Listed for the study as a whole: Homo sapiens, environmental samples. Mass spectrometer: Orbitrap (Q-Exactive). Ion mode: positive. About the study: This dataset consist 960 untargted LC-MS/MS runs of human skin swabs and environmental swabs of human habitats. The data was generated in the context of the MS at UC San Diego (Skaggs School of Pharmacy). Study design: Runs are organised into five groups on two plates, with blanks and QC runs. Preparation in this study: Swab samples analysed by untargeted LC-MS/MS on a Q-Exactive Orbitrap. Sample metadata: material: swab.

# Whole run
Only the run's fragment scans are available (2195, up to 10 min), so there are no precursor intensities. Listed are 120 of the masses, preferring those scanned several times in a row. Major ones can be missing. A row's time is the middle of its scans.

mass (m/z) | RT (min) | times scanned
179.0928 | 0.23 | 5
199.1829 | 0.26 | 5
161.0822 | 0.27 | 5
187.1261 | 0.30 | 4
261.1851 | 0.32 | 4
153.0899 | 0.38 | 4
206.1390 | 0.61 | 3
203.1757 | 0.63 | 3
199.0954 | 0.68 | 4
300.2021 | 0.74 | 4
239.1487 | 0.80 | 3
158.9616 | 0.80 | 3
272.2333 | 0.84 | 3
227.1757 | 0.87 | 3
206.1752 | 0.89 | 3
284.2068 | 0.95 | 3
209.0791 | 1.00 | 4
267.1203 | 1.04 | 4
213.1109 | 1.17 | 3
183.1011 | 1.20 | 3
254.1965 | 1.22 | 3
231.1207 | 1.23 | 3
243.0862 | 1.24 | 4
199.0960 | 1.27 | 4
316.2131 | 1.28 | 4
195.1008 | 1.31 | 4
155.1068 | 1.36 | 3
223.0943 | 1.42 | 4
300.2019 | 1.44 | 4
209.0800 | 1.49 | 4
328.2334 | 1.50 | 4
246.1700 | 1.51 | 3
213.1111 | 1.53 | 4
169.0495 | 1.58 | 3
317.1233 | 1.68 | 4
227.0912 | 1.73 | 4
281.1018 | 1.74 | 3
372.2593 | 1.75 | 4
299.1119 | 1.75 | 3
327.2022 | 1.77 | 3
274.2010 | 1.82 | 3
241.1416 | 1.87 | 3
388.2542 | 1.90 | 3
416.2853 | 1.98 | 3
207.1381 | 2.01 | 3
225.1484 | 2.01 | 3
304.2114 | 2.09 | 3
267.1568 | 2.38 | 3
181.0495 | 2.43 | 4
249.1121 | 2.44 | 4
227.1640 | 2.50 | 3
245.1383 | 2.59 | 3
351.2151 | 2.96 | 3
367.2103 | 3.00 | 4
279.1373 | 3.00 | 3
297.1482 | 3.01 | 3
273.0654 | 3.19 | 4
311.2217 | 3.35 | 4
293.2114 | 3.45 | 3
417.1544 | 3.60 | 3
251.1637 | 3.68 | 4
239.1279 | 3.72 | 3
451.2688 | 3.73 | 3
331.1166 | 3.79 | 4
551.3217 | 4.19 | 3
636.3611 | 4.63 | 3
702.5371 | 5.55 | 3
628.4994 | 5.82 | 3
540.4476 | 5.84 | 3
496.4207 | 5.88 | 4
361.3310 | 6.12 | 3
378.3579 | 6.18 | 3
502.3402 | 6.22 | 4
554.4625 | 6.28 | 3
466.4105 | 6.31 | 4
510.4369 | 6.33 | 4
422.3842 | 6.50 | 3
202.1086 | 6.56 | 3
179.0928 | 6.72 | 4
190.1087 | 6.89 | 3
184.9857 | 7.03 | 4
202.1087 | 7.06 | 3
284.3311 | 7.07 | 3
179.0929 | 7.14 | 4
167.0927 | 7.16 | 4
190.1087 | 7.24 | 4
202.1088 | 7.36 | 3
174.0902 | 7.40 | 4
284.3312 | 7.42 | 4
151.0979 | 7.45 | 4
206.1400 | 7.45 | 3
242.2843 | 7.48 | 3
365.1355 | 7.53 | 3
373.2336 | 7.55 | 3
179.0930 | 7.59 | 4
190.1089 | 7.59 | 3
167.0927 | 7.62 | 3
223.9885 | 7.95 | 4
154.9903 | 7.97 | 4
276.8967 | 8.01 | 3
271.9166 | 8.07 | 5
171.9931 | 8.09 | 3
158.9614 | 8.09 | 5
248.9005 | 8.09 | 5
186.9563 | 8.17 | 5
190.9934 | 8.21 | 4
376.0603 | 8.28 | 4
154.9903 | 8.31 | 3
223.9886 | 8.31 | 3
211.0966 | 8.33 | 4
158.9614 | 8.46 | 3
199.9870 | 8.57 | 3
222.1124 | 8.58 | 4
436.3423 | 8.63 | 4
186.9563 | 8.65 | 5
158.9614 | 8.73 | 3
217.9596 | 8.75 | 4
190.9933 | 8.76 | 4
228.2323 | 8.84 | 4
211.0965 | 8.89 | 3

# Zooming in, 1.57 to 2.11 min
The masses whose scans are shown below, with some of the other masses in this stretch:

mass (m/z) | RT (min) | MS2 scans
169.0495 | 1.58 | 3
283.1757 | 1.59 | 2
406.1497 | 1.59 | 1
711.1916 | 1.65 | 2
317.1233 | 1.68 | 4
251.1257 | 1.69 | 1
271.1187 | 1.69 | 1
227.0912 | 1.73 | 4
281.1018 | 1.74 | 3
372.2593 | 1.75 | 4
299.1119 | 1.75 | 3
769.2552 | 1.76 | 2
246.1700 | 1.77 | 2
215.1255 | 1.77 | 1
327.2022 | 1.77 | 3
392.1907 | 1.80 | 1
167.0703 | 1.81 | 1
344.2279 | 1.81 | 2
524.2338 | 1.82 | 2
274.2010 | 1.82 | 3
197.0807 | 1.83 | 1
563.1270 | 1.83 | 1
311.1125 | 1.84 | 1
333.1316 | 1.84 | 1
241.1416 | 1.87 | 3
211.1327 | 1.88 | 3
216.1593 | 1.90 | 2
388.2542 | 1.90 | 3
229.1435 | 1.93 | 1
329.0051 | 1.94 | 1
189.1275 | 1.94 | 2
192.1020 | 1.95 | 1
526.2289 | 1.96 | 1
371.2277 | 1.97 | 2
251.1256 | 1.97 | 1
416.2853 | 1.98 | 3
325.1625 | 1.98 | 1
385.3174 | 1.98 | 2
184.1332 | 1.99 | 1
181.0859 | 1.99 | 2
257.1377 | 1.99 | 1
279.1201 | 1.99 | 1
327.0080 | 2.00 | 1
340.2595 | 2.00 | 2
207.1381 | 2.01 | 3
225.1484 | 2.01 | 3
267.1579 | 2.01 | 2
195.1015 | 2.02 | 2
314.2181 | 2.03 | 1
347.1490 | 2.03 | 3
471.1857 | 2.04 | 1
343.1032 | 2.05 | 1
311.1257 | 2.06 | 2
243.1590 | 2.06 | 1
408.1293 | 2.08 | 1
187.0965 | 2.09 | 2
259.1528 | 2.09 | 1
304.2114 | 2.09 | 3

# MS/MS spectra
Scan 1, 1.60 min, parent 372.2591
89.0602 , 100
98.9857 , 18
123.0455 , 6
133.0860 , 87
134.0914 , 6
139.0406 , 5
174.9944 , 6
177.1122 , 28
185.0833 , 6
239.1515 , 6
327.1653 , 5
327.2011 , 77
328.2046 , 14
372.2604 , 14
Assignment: Ion C16H38NO8+, likely [M+NH4]+ of C16H34O8; structure open.
Peaks: 372.2604 = precursor | 327.2011 = C14H31O8+ (C2H7N lost) | 177.1122 = C8H17O4+ | 133.0860 = C6H13O3+ | 89.0602 = C4H9O2+

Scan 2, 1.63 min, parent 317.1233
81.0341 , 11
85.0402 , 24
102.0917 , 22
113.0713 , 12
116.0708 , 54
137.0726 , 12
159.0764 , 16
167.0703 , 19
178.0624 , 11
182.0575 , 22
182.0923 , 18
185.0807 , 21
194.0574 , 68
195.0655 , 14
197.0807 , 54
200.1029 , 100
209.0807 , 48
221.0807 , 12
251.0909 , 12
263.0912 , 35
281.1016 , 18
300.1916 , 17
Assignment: Ion C14H21O8+, likely [M+H]+ of C14H20O8; structure open.
Peaks: 281.1016 = C14H17O6+ (2 H2O lost) | 263.0912 = C14H15O5+ (3 H2O lost) | 251.0909 = C13H15O5+ | 221.0807 = C12H13O4+ | 209.0807 = C11H13O4+ (C3H8O4 lost) | 197.0807 = C10H13O4+ (C4H8O4 lost) | 195.0655 = C10H11O4+ (C4H10O4 lost) | 194.0574 = C10H10O4+• | 185.0807 = C9H13O4+ (C5H8O4 lost) | 182.0575 = C9H10O4+• | 178.0624 = C10H10O3+• | 167.0703 = C9H11O3+ (C5H10O5 lost) | 81.0341 = C5H5O+

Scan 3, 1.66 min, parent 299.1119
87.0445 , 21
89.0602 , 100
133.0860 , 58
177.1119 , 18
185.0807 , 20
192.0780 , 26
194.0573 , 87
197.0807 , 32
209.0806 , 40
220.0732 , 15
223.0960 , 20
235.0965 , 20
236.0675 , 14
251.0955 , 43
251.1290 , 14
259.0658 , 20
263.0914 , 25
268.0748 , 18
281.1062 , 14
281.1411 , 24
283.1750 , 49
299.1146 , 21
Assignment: Elutes with scan 2, and together they fit one molecule, C14H20O8, as [M+H]+ there and [M+H-H2O]+ here. That would make the ion C14H19O7+.
Peaks: 299.1146 = precursor | 263.0914 = C14H15O5+ (2 H2O lost) | 236.0675 = C12H12O5+• | 235.0965 = C13H15O4+ (CH2O2 + H2O lost) | 223.0960 = C12H15O4+ (C2H4O3 lost) | 220.0732 = C12H12O4+• | 209.0806 = C11H13O4+ (C3H6O3 lost) | 197.0807 = C10H13O4+ (C4H6O3 lost) | 194.0573 = C10H10O4+• | 192.0780 = C11H12O3+• | 185.0807 = C9H13O4+ (C5H6O3 lost) | 133.0860 = C6H13O3+ (C8H6O4 lost) | 89.0602 = C4H9O2+ | 87.0445 = C4H7O2+

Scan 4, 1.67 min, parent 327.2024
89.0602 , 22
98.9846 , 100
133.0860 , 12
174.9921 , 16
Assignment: Ion formula C14H31O8+; adduct and structure open. A better scan would help confirm this. Some main peaks are unassigned, so the spectrum may be mixed.

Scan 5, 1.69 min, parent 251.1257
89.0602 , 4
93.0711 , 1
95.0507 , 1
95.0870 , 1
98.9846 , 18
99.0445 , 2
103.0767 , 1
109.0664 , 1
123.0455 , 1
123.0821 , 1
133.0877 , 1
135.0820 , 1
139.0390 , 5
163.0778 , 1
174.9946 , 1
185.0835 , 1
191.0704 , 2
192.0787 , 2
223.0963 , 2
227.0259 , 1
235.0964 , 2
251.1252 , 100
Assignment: Ion C12H20NaO4+, likely [M+Na]+ of C12H20O4; structure open.
Peaks: 251.1252 = precursor | 139.0390 = C7H7O3+ | 99.0445 = C5H7O2+ (C7H13NaO2 lost) | 89.0602 = C4H9O2+ (C8H11NaO2 lost)

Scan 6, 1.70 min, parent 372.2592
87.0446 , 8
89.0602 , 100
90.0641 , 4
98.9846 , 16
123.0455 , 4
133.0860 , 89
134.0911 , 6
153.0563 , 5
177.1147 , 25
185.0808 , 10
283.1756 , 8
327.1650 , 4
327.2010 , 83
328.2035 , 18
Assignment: Tentative composition C16H38NO8+. Class: Organooxygen compounds.
Peaks: 327.2010 = C14H31O8+ (C2H7N lost) | 283.1756 = C12H27O7+ (C4H11NO lost) | 185.0808 = C9H13O4+ | 177.1147 = C11H15NO+• | 133.0860 = C6H13O3+ | 89.0602 = C4H9O2+ | 87.0446 = C4H7O2+

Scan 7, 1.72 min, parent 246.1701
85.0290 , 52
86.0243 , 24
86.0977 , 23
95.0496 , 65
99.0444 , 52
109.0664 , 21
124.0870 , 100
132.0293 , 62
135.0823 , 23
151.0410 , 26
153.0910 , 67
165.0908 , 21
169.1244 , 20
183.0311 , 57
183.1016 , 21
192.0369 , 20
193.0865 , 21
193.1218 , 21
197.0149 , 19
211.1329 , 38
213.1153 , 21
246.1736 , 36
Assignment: Comes out with scan 5, and the two masses fit one molecule, C12H20O4, as [M+Na]+ there and [M+NH4]+ here. So this ion is probably C12H24NO4+.

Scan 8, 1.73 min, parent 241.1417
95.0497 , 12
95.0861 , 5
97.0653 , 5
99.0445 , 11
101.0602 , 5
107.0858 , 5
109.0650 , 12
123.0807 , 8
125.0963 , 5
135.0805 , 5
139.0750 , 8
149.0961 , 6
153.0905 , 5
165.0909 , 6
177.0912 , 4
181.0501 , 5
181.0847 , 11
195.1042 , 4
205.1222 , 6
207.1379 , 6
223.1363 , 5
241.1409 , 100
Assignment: Tentative composition C11H22NaO4+. A better scan would help confirm this.
Peaks: 241.1409 = precursor | 153.0905 = C9H13O2+ | 149.0961 = C10H13O+ | 139.0750 = C8H11O2+ | 135.0805 = C9H11O+ | 125.0963 = C8H13O+ | 123.0807 = C8H11O+ | 109.0650 = C7H9O+ | 107.0858 = C8H11+ | 101.0602 = C5H9O2+ (C6H13NaO2 lost) | 99.0445 = C5H7O2+ | 97.0653 = C6H9O+ | 95.0861 = C7H11+ | 95.0497 = C6H7O+

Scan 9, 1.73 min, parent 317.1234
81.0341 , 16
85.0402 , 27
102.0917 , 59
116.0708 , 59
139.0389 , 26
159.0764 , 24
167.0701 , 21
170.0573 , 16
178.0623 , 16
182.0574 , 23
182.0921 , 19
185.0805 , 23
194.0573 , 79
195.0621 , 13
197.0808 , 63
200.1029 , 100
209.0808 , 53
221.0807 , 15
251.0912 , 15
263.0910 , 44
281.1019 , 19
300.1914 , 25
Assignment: Ion C14H21O8+, likely [M+H]+ of C14H20O8; structure open.
Peaks: 281.1019 = C14H17O6+ (2 H2O lost) | 263.0910 = C14H15O5+ (3 H2O lost) | 251.0912 = C13H15O5+ | 221.0807 = C12H13O4+ | 209.0808 = C11H13O4+ (C3H8O4 lost) | 197.0808 = C10H13O4+ (C4H8O4 lost) | 194.0573 = C10H10O4+• | 185.0805 = C9H13O4+ (C5H8O4 lost) | 182.0574 = C9H10O4+• | 178.0623 = C10H10O3+• | 170.0573 = C8H10O4+• | 167.0701 = C9H11O3+ (C5H10O5 lost) | 139.0389 = C7H7O3+ (C7H14O5 lost) | 81.0341 = C5H5O+

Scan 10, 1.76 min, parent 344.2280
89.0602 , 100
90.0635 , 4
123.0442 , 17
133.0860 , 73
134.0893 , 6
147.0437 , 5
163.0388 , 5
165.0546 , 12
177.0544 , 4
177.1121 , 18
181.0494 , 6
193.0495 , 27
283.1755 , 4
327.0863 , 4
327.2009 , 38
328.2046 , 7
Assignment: [M+NH4]+ of C14H30O8, probably heptaethylene glycol, OCCOCCOCCOCCOCCOCCOCCO.
Peaks: 327.2009 = C14H31O8+ (NH3 lost) | 283.1755 = C12H27O7+ (piece *OCCOCCOCCOCCOCCOCCO) | 177.1121 = C8H17O4+ (piece *CCOCCOCCOCCO) | 165.0546 = C9H9O3+ | 147.0437 = C9H7O2+ | 133.0860 = C6H13O3+ (piece *CCOCCOCCO) | 123.0442 = C7H7O2+ | 89.0602 = C4H9O2+ (piece *CCOCCO)
Possible structures for C14H30O8 [M+NH4]+ (probability): heptaethylene glycol, OCCOCCOCCOCCOCCOCCOCCO: 80% | other: 20%

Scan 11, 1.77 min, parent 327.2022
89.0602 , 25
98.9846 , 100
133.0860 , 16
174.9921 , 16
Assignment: Elutes with scan 10, and together they fit one molecule, C14H30O8, as [M+NH4]+ there and [M+H]+ here. That would make the ion C14H31O8+.

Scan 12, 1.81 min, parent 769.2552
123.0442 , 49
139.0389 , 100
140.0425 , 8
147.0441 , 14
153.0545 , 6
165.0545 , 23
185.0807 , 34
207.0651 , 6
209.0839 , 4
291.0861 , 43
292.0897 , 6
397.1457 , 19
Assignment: Tentative composition C35H45O19+.
Peaks: 397.1457 = C26H21O4+ | 291.0861 = C15H15O6+ | 207.0651 = C11H11O4+ | 185.0807 = C9H13O4+ | 165.0545 = C9H9O3+ | 153.0545 = C8H9O3+ | 147.0441 = C9H7O2+ | 139.0389 = C7H7O3+ | 123.0442 = C7H7O2+

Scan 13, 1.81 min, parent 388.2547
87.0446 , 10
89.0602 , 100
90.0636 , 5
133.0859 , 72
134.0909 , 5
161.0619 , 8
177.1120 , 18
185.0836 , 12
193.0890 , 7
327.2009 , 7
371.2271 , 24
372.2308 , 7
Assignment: [M+NH4]+ of C16H34O9, probably Octaethylene glycol, OCCOCCOCCOCCOCCOCCOCCOCCO.
Peaks: 371.2271 = C16H35O9+ (NH3 lost) | 327.2009 = C14H31O8+ (piece *OCCOCCOCCOCCOCCOCCOCCO) | 177.1120 = C8H17O4+ (piece *CCOCCOCCOCCO) | 133.0859 = C6H13O3+ (piece *CCOCCOCCO) | 89.0602 = C4H9O2+ (piece *CCOCCO) | 87.0446 = C4H7O2+
Possible structures for C16H34O9 [M+NH4]+ (probability): Octaethylene glycol, OCCOCCOCCOCCOCCOCCOCCOCCO: 88% | other: 12%

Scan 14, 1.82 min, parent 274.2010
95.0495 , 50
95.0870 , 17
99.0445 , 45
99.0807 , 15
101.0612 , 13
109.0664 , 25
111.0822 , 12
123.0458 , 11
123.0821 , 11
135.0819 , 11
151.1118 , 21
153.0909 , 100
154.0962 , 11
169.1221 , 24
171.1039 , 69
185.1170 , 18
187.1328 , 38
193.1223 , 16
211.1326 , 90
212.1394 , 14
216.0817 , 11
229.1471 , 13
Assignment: Tentative composition C14H28NO4+.

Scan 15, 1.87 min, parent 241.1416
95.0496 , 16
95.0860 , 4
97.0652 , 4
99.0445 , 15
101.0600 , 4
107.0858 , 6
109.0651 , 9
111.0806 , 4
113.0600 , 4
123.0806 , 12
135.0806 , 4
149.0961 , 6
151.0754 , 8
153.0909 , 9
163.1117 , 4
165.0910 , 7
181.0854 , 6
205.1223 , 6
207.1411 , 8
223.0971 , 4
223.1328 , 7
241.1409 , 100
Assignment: Fragments with one fitting formula: 149.0961 C10H13O+, 135.0806 C9H11O+, 101.0600 C5H9O2+. No confident formula. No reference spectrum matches.

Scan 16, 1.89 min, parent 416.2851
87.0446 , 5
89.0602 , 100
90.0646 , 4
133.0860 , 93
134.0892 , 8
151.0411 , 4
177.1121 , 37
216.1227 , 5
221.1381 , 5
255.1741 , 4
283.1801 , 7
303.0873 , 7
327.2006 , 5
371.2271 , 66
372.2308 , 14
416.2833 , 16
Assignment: Ion C18H42NO9+, likely [M+NH4]+ of C18H38O9; structure open. Class: Organooxygen compounds.
Peaks: 416.2833 = precursor | 371.2271 = C16H35O9+ (C2H7N lost) | 327.2006 = C14H31O8+ (C4H11NO lost) | 221.1381 = C10H21O5+ | 216.1227 = C10H18NO4+ | 177.1121 = C8H17O4+ | 133.0860 = C6H13O3+ | 89.0602 = C4H9O2+ | 87.0446 = C4H7O2+
Possible structures for C18H38O9 [M+NH4]+ (probability): 3,6,9,12,15,18,21,24-octaoxahexacosan-1-ol, CCOCCOCCOCCOCCOCCOCCOCCOCCO: 41% | other: 59%

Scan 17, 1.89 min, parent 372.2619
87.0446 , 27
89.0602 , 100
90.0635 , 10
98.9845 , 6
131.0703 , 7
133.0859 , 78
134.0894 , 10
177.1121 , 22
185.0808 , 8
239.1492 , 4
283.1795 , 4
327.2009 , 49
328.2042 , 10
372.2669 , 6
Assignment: Fragments with one fitting formula: 133.0859 C6H13O3+, 131.0703 C6H11O3+, 89.0602 C4H9O2+, 87.0446 C4H7O2+. No confident formula. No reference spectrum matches.

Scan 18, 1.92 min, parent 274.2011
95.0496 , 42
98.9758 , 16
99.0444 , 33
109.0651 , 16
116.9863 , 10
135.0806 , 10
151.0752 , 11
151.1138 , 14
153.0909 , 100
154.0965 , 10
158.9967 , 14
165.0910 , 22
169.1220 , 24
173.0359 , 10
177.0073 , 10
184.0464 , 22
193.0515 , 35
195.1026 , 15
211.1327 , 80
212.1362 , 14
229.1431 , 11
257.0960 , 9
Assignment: Ion C14H28NO4+, likely [M+NH4]+ of C14H24O4; structure open.

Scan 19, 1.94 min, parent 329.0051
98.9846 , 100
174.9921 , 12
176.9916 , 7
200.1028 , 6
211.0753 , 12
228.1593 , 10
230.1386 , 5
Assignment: Tentative composition C9H19Cl3O4P+. What was isolated is the M+2 isotope of that ion.

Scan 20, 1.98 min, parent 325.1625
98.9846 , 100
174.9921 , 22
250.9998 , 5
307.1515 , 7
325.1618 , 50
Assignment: Ion C15H26NaO6+, likely [M+Na]+ of C15H26O6; structure open.
Peaks: 325.1618 = precursor | 307.1515 = C15H24NaO5+ (H2O lost)

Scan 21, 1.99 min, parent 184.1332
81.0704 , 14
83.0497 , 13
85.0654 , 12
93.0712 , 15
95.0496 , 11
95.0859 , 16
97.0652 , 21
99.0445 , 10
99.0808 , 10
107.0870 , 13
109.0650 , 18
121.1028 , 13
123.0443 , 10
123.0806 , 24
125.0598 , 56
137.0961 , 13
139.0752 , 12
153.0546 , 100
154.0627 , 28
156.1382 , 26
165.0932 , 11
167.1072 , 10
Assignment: Ion formula C10H18NO2+; adduct and structure open.
Peaks: 167.1072 = C10H15O2+ (NH3 lost) | 156.1382 = C9H18NO+ (CO lost) | 139.0752 = C8H11O2+ (C2H7N lost) | 137.0961 = C9H13O+ (CH5NO lost) | 125.0598 = C7H9O2+ (C3H9N lost) | 123.0806 = C8H11O+ (C2H7NO lost) | 109.0650 = C7H9O+ (C3H9NO lost) | 99.0808 = C6H11O+ (C4H7NO lost) | 99.0445 = C5H7O2+ (C5H11N lost) | 97.0652 = C6H9O+ (C4H9NO lost) | 95.0859 = C7H11+ (C3H7NO2 lost) | 95.0496 = C6H7O+ (C4H11NO lost) | 85.0654 = C5H9O+ (C5H9NO lost) | 83.0497 = C5H7O+ (C5H11NO lost) | 81.0704 = C6H9+ (C4H9NO2 lost)

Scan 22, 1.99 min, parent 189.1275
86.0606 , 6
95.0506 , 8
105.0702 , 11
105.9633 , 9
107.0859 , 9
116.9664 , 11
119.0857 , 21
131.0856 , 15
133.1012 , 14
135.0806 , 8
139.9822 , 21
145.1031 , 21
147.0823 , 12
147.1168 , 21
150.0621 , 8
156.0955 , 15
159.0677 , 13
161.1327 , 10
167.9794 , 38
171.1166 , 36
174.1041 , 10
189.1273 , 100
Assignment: Ion formula C13H17O+; adduct and structure open.

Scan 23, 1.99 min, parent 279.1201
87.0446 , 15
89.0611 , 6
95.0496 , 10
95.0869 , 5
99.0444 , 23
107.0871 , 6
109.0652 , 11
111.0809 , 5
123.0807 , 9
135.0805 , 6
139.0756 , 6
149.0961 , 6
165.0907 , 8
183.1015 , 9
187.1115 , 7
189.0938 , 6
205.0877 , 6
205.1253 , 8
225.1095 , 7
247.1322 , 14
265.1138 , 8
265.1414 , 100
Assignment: Ion formula C13H20NaO5+; adduct and structure open. Another ion of the same compound would help confirm this. Some main peaks are unassigned, so the spectrum may be mixed.

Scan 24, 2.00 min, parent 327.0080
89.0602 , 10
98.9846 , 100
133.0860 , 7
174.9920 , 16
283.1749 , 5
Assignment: Ion formula C9H19Cl3O4P+; adduct and structure open.

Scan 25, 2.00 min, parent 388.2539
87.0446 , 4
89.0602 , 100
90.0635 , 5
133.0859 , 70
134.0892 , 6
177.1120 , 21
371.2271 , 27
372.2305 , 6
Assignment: [M+NH4]+ of C16H34O9, probably Octaethylene glycol, OCCOCCOCCOCCOCCOCCOCCOCCO.
Peaks: 371.2271 = C16H35O9+ (NH3 lost) | 177.1120 = C8H17O4+ (piece *CCOCCOCCOCCO) | 133.0859 = C6H13O3+ (piece *CCOCCOCCO) | 89.0602 = C4H9O2+ (piece *CCOCCO) | 87.0446 = C4H7O2+
Possible structures for C16H34O9 [M+NH4]+ (probability): Octaethylene glycol, OCCOCCOCCOCCOCCOCCOCCOCCO: 90% | other: 10%

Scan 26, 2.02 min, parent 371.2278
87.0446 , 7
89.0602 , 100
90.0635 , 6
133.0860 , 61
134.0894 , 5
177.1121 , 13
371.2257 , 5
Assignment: This mass peaks at the same time as that of scan 13, and together they fit one molecule, C16H34O9, as [M+NH4]+ there and [M+H]+ here. C16H34O9, seen as [M+H]+; assigned to Octaethylene glycol, OCCOCCOCCOCCOCCOCCOCCOCCO.
Peaks: 371.2257 = precursor | 177.1121 = C8H17O4+ (piece *CCOCCOCCOCCO) | 133.0860 = C6H13O3+ (piece *CCOCCOCCO) | 89.0602 = C4H9O2+ (piece *CCOCCO) | 87.0446 = C4H7O2+
Possible structures for C16H34O9 [M+H]+ (probability): Octaethylene glycol, OCCOCCOCCOCCOCCOCCOCCOCCO: 92% | other: 8%

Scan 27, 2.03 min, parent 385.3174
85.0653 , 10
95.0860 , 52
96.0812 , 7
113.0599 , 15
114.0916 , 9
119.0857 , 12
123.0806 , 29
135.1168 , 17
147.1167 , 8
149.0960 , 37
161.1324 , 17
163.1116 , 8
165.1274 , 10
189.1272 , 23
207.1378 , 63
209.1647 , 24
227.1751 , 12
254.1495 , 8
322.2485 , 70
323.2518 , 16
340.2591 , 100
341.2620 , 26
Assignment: Precursor loses C2H7N to 340.2591. Fragments with one fitting formula: 161.1324 C12H17+, 147.1167 C11H15+, 135.1168 C10H15+, 123.0806 C8H11O+, 119.0857 C9H11+, 114.0916 C6H12NO+, 113.0599 C6H9O2+, 96.0812 C6H10N+, 95.0860 C7H11+, 85.0653 C5H9O+. Ranked ion formulas (unconfirmed): C20H41N4O3+ 0.32. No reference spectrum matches.

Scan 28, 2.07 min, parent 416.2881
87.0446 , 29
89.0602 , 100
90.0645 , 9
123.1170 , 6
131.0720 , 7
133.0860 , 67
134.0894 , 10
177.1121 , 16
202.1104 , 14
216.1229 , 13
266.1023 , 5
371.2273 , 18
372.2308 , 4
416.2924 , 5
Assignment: Ion C18H42NO9+, likely [M+NH4]+ of C18H38O9; structure open.
Peaks: 371.2273 = C16H35O9+ (C2H7N lost) | 216.1229 = C10H18NO4+ | 177.1121 = C8H17O4+ | 133.0860 = C6H13O3+ | 123.1170 = C9H15+ | 89.0602 = C4H9O2+ | 87.0446 = C4H7O2+
Possible structures for C18H38O9 [M+NH4]+ (probability): 3,6,9,12,15,18,21,24-octaoxahexacosan-1-ol, CCOCCOCCOCCOCCOCCOCCOCCOCCO: 41% | other: 59%

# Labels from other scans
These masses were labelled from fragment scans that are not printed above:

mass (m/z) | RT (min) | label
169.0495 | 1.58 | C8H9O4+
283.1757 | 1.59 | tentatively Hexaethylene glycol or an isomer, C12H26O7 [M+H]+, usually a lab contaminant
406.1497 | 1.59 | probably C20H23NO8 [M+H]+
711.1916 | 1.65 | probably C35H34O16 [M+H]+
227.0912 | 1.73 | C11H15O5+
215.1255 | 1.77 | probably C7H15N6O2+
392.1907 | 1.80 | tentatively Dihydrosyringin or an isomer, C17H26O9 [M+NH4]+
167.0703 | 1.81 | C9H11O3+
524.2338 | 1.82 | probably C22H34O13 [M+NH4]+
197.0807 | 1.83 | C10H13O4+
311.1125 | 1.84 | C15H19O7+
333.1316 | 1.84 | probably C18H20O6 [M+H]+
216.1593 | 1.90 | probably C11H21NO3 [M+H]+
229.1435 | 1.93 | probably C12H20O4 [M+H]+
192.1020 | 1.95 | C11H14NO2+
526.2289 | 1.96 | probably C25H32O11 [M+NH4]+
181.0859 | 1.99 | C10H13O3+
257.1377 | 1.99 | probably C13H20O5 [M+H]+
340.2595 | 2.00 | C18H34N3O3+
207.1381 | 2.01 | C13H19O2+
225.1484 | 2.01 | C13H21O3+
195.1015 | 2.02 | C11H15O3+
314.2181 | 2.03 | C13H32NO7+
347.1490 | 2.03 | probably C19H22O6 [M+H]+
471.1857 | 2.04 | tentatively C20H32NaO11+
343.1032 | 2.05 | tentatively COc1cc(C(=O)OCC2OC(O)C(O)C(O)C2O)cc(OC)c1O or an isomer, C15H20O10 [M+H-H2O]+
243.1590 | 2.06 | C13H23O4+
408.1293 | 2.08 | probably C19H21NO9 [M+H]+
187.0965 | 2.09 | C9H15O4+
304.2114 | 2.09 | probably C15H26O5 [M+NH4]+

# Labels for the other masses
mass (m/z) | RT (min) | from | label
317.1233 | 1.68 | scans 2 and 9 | probably C14H20O8 [M+H]+
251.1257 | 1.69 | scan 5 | probably C12H20O4 [M+Na]+
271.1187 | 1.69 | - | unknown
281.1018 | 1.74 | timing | probably [M+H-2H2O]+ of the molecule that gives 317.1233 (C14H20O8)
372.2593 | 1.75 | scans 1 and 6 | probably C16H34O8 [M+NH4]+, in a PEG-type series, so probably a contaminant
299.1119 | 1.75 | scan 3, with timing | probably [M+H-H2O]+ of the molecule that gives 317.1233 (C14H20O8)
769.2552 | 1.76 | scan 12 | tentatively C35H45O19+
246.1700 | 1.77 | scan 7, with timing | probably [M+NH4]+ of the molecule that gives 251.1257 (C12H20O4)
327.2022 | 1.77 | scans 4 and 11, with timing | probably [M+H]+ of the molecule that gives 344.2279 (likely heptaethylene glycol), usually a lab contaminant
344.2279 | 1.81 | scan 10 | likely heptaethylene glycol, C14H30O8 [M+NH4]+, usually a lab contaminant
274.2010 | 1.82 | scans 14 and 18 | probably C14H24O4 [M+NH4]+
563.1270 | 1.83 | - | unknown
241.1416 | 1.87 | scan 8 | tentatively C11H22NaO4+
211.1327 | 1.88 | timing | probably [M+H-H2O]+ of the molecule that gives 229.1435 (C12H20O4)
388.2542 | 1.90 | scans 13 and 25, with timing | probably [M+NH4]+ of the molecule that gives 371.2277 (Octaethylene glycol), usually a lab contaminant
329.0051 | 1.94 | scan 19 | perhaps an isotope peak of C9H19Cl3O4P+
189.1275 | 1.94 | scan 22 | probably C13H17O+
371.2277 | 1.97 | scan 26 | Octaethylene glycol, C16H34O9 [M+H]+, usually a lab contaminant
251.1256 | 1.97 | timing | probably [M+Na]+ of the molecule that gives 229.1435 (C12H20O4)
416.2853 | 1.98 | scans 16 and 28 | probably C18H38O9 [M+NH4]+, in a PEG-type series, so probably a contaminant
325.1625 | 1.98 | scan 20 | probably C15H26O6 [M+Na]+
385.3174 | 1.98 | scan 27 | unknown
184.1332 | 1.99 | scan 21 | C10H18NO2+
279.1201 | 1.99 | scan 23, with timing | probably [M+Na]+ of the molecule that gives 257.1377 (C13H20O5)
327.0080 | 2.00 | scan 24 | probably C9H19Cl3O4P+
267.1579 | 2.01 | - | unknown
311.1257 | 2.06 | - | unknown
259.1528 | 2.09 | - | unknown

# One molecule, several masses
- At 1.68 min, 3 masses probably come from one molecule, C14H20O8: 317.1233 [M+H]+, 299.1119 [M+H-H2O]+ and 281.1018 [M+H-2H2O]+.
- At 1.69 min, 2 masses probably come from one molecule, C12H20O4: 251.1257 [M+Na]+ and 246.1700 [M+NH4]+.
- At 1.81 min, 2 masses probably come from one molecule, likely heptaethylene glycol (C14H30O8), usually a lab contaminant: 344.2279 [M+NH4]+ and 327.2022 [M+H]+.
- At 1.93 min, 3 masses probably come from one molecule, C12H20O4: 229.1435 [M+H]+, 251.1256 [M+Na]+ and 211.1327 [M+H-H2O]+.
- At 1.97 min, 2 masses probably come from one molecule, Octaethylene glycol (C16H34O9), usually a lab contaminant: 371.2277 [M+H]+ and 388.2542 [M+NH4]+.
- At 1.99 min, 2 masses probably come from one molecule, C13H20O5: 257.1377 [M+H]+ and 279.1201 [M+Na]+.